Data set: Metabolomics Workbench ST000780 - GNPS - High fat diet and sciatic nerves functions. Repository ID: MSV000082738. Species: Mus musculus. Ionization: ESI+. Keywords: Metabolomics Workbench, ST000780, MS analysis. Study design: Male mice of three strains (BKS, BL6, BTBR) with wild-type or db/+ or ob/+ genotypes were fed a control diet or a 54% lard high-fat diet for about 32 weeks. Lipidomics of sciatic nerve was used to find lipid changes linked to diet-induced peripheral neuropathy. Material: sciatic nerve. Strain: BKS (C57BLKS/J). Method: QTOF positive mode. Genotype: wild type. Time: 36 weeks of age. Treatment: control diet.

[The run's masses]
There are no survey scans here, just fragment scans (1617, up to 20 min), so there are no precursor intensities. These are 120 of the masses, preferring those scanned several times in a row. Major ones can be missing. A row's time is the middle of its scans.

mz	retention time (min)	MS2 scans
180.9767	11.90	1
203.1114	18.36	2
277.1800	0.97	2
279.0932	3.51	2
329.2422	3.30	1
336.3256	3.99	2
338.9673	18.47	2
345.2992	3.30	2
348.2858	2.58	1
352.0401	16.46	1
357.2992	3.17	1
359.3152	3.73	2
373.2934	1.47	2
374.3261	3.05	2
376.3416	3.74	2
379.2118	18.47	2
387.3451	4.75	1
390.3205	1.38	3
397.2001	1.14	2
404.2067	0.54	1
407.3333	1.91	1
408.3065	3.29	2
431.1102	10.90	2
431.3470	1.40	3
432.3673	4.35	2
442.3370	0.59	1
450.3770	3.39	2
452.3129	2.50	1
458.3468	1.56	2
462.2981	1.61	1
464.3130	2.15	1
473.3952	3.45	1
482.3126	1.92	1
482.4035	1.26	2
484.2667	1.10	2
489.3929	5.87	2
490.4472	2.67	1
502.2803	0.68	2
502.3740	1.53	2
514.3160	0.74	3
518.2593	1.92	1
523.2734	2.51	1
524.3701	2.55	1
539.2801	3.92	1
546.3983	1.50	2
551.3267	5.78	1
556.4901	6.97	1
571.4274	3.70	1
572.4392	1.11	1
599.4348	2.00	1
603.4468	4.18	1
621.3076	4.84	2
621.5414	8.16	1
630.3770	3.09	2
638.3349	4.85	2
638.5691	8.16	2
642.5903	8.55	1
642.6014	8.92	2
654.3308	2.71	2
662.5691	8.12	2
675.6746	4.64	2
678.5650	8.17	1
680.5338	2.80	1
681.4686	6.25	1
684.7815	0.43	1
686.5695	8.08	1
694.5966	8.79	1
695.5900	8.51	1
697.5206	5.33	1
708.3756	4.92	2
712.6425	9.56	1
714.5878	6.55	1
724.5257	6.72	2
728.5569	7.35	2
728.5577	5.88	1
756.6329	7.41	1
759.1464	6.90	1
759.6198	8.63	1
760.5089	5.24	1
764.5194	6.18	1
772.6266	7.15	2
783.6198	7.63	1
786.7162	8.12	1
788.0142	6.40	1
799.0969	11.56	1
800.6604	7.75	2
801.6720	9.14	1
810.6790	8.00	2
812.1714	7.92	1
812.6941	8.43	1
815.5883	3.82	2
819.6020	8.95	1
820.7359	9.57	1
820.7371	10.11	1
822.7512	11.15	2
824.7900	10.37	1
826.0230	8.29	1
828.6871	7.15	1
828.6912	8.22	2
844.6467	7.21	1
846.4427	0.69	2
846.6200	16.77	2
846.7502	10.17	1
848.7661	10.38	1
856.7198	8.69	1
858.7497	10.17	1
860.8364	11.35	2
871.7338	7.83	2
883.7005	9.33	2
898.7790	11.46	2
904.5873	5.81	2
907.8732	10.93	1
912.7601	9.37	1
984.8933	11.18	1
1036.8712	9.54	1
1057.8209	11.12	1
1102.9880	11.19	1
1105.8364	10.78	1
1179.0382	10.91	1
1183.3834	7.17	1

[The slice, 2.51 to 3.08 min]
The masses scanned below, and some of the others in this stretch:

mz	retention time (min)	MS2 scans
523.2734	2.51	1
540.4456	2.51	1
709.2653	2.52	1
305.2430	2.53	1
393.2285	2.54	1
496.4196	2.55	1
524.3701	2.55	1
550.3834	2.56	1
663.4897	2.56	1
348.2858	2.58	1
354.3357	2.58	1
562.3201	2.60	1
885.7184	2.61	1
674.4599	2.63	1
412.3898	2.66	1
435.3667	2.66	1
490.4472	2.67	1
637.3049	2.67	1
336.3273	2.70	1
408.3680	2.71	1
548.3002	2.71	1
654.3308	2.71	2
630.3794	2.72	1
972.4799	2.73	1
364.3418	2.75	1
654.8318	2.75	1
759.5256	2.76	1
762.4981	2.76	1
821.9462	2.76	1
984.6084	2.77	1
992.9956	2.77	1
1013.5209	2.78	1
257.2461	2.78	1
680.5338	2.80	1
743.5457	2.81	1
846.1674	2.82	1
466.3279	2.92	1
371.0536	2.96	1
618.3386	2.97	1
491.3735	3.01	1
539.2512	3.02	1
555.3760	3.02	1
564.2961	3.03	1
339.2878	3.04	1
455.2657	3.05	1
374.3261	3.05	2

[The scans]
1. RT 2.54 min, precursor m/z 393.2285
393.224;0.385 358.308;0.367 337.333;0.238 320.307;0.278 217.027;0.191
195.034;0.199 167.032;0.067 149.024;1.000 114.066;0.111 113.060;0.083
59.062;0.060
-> By mass alone: 114.066 C4H8N3O+, 59.062 C2H7N2+.

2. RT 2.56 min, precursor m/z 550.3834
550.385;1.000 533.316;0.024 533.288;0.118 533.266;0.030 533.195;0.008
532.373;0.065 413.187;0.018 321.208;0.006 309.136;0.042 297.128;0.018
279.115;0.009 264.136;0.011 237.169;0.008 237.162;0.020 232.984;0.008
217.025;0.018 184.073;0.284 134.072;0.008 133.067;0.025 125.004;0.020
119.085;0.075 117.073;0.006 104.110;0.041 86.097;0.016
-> Neutral losses: H2O to 532.373. Probably LPC 20:1, C28H56NO7P, as [M+H]+. Confidence 0.75.

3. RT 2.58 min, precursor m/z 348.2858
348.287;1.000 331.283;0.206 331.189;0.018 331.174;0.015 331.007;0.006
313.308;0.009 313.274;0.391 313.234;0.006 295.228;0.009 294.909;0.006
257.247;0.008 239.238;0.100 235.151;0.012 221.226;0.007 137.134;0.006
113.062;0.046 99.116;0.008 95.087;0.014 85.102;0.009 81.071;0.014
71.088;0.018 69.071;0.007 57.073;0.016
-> A weak lead: NAE 18:1, C20H39NO2, [M+Na]+. This ion alone may not settle the call. Confidence 0.52.

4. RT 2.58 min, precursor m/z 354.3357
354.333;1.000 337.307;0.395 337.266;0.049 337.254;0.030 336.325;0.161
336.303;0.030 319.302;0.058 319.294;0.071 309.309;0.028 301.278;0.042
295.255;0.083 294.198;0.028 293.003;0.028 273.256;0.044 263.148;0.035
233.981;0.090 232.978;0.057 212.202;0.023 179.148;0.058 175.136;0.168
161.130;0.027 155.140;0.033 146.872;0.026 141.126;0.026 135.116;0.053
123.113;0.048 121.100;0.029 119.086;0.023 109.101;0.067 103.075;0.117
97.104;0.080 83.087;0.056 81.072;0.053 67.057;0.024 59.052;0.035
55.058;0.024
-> Neutral losses: H2O to 336.325, H2O + NH3 to 319.302. By mass alone: 119.086 C9H11+, 109.101 C8H13+.

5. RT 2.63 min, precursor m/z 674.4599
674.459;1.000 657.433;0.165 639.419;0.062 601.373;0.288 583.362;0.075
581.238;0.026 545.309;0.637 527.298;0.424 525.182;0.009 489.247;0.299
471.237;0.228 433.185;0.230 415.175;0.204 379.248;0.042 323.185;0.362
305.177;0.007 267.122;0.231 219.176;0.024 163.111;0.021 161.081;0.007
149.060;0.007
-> [M+NH4]+ of C39H60O8, probably CC(C)(C)c1cc(CCC(=O)OCC(CO)(CO)COC(=O)CCc2cc(C(C)(C)C)c(O)c(C(C)(C)C)c2)cc(C(C)(C)C)c1O. Confidence 0.71. Likely class: Benzene and substituted derivatives.
Ranked candidates for C39H60O8 [M+NH4]+:
CC(C)(C)c1cc(CCC(=O)OCC(CO)(CO)COC(=O)CCc2cc(C(C)(C)C)c(O)c(C(C)(C)C)c2)cc(C(C)(C)C)c1O (0.71)
something else (0.29)

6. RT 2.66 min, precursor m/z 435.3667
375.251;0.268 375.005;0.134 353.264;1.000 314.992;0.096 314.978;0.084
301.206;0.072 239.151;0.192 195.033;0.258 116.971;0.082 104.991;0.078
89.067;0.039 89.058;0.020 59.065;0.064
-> The ion is C24H51O6+. This scan alone may not settle the call. Some main peaks are unassigned, so the spectrum may be mixed.

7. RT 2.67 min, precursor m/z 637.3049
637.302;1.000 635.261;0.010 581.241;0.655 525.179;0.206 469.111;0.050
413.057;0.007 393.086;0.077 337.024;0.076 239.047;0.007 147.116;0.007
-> Best ion formula, uncertain: C33H51O8P2+. This ion alone may not settle the call. Confidence 0.53.

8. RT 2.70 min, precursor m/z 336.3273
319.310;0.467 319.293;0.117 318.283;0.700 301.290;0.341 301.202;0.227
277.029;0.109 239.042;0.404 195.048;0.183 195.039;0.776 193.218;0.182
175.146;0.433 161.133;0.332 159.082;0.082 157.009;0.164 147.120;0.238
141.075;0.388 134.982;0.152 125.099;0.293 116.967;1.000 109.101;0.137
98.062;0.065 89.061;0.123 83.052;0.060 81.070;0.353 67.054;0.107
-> Best ion formula, uncertain: C22H42NO+. This scan alone may not settle the call.

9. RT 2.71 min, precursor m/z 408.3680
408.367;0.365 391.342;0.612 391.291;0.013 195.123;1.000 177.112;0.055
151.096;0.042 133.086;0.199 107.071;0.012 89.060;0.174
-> Neutral losses: NH3 to 391.342. [M+NH4]+ of C22H46O5; a weak lead is 2-[2-[2-(2-tetradecoxyethoxy)ethoxy]ethoxy]ethanol, CCCCCCCCCCCCCCOCCOCCOCCOCCO or something close to it. Confidence 0.51.

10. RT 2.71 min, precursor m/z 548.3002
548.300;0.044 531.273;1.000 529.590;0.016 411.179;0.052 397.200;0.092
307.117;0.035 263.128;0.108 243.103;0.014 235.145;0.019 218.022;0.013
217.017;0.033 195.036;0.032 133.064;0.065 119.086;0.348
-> Fragment formulas: 531.273 C33H39O6+, 263.128 C15H19O4+, 119.086 C9H11+. C33H42NO6+; most likely C33H38O6 as [M+NH4]+. No structure assigned. Confidence 0.90.

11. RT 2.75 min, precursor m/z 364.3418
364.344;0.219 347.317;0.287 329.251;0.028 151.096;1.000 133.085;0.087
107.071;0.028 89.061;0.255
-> Neutral losses: NH3 to 347.317. [M+NH4]+ of C20H42O4; probably 2-[2-(2-tetradecoxyethoxy)ethoxy]ethanol, CCCCCCCCCCCCCCOCCOCCOCCO or a near isomer. Confidence 0.72. Likely class: Organooxygen compounds.

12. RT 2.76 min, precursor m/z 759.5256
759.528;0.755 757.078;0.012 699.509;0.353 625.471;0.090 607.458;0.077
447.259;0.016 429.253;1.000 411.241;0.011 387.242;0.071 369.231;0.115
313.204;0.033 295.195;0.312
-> Neutral losses: C2H4O2 to 699.509. Formula candidates: C40H76N2O9P+ 0.09.

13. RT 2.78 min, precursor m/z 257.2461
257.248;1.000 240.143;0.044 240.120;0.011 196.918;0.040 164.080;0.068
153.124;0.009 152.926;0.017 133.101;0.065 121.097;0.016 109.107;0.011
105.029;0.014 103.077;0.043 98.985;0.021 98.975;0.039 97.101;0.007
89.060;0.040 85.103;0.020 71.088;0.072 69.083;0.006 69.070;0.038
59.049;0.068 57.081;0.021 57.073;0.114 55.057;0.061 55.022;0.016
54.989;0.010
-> Assigned ions: 97.101 C7H13+, 69.070 C5H9+, 59.049 C3H7O+. C16H33O2+; most likely C16H32O2 as [M+H]+. No structure assigned.

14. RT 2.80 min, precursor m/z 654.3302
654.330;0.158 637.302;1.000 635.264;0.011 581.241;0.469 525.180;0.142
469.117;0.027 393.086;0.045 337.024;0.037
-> Tentatively CC(C)(C)c1ccc(OP2(=O)OCC3(CO2)COP(=O)(Oc2ccc(C(C)(C)C)cc2C(C)(C)C)OC3)c(C(C)(C)C)c1 (C33H50O8P2, [M+NH4]+). Confidence 0.63.
Ranked candidates for C33H50O8P2 [M+NH4]+:
CC(C)(C)c1ccc(OP2(=O)OCC3(CO2)COP(=O)(Oc2ccc(C(C)(C)C)cc2C(C)(C)C)OC3)c(C(C)(C)C)c1 (0.63)
something else (0.37)

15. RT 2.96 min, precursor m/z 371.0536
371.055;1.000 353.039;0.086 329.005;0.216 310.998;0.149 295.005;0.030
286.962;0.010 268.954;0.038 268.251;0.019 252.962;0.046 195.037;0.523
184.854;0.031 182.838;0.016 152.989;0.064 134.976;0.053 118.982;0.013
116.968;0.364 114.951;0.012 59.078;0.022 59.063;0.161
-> Reads as metal adduct ion. Confidence 0.78.

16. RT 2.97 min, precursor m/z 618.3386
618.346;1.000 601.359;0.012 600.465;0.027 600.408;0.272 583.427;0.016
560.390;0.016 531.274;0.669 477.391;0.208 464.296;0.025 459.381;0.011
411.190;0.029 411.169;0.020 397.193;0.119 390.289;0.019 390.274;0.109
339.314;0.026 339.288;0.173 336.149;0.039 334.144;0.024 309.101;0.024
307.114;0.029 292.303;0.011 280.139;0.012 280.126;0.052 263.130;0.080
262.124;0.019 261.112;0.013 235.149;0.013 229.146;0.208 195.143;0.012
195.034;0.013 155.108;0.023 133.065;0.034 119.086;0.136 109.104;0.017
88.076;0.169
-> By mass alone: 119.086 C9H11+, 88.076 C4H10NO+.

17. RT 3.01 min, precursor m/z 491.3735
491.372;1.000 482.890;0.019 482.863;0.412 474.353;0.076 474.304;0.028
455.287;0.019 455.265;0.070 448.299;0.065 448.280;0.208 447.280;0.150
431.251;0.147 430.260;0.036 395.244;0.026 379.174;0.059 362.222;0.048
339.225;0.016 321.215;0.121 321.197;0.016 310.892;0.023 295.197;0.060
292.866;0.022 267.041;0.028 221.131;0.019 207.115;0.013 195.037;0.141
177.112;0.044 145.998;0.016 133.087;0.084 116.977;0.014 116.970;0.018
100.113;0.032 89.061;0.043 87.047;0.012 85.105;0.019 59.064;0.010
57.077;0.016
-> By mass alone: 100.113 C6H14N+, 89.061 C4H9O2+.

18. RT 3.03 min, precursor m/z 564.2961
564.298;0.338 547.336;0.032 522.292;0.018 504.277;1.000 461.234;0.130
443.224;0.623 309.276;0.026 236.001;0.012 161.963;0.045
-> Neutral losses: C2H4O2 to 504.277. Formula candidates: C30H46NO7S+ 0.14; C28H47NNaO7S+ 0.13.

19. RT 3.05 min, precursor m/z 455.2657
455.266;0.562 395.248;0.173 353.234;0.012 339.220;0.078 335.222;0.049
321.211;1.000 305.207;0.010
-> Neutral losses: C2H4O2 to 395.248. Formula candidates: C21H43O8S+ 0.26.

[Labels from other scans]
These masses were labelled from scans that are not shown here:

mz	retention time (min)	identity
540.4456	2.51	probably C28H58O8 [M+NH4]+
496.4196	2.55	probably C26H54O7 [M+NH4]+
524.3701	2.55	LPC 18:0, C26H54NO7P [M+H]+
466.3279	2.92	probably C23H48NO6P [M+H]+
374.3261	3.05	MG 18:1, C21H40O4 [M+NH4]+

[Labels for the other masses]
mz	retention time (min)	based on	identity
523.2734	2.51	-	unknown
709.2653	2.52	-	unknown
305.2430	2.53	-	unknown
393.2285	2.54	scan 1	unknown
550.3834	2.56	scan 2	likely LPC 20:1, C28H56NO7P [M+H]+
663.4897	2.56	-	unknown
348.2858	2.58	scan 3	tentatively NAE 18:1, C20H39NO2 [M+Na]+
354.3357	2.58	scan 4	unknown
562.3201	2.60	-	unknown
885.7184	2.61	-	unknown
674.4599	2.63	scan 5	likely CC(C)(C)c1cc(CCC(=O)OCC(CO)(CO)COC(=O)CCc2cc(C(C)(C)C)c(O)c(C(C)(C)C)c2)cc(C(C)(C)C)c1O, C39H60O8 [M+NH4]+, usually a lab contaminant
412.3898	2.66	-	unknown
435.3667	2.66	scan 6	probably C24H51O6+ (the spectrum may be mixed)
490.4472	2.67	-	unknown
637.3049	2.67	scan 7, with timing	probably [M+H]+ of the molecule that gives 654.3308 (C33H50O8P2), usually a lab contaminant
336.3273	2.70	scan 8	tentatively C22H42NO+
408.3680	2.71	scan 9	tentatively 2-[2-[2-(2-tetradecoxyethoxy)ethoxy]ethoxy]ethanol or an isomer, C22H46O5 [M+NH4]+, usually a lab contaminant
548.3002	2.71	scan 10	probably C33H38O6 [M+NH4]+
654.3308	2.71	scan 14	tentatively CC(C)(C)c1ccc(OP2(=O)OCC3(CO2)COP(=O)(Oc2ccc(C(C)(C)C)cc2C(C)(C)C)OC3)c(C(C)(C)C)c1, C33H50O8P2 [M+NH4]+, usually a lab contaminant
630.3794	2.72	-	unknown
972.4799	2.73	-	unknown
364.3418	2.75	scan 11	likely 2-[2-(2-tetradecoxyethoxy)ethoxy]ethanol or an isomer, C20H42O4 [M+NH4]+, usually a lab contaminant
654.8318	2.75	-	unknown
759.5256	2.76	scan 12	unknown
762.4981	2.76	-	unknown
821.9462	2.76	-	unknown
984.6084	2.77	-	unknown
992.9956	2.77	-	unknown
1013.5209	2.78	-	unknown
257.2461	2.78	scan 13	probably C16H32O2 [M+H]+
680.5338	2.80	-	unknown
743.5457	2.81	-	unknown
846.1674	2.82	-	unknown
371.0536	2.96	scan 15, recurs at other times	probably a metal adduct ion (perhaps background, or a peak's tail)
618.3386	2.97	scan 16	unknown
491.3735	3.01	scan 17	unknown
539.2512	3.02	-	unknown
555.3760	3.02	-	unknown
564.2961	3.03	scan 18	unknown
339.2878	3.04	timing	probably [M+H-H2O]+ of the molecule that gives 374.3261 (MG 18:1)
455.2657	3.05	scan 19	unknown

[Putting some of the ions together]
- At 2.71 min, 2 masses probably come from one molecule, tentatively CC(C)(C)c1ccc(OP2(=O)OCC3(CO2)COP(=O)(Oc2ccc(C(C)(C)C)cc2C(C)(C)C)OC3)c(C(C)(C)C)c1 (C33H50O8P2), usually a lab contaminant: 654.3308 [M+NH4]+ and 637.3049 [M+H]+.
- At 3.05 min, 2 masses probably come from one molecule, MG 18:1 (C21H40O4): 374.3261 [M+NH4]+ and 339.2878 [M+H-H2O]+.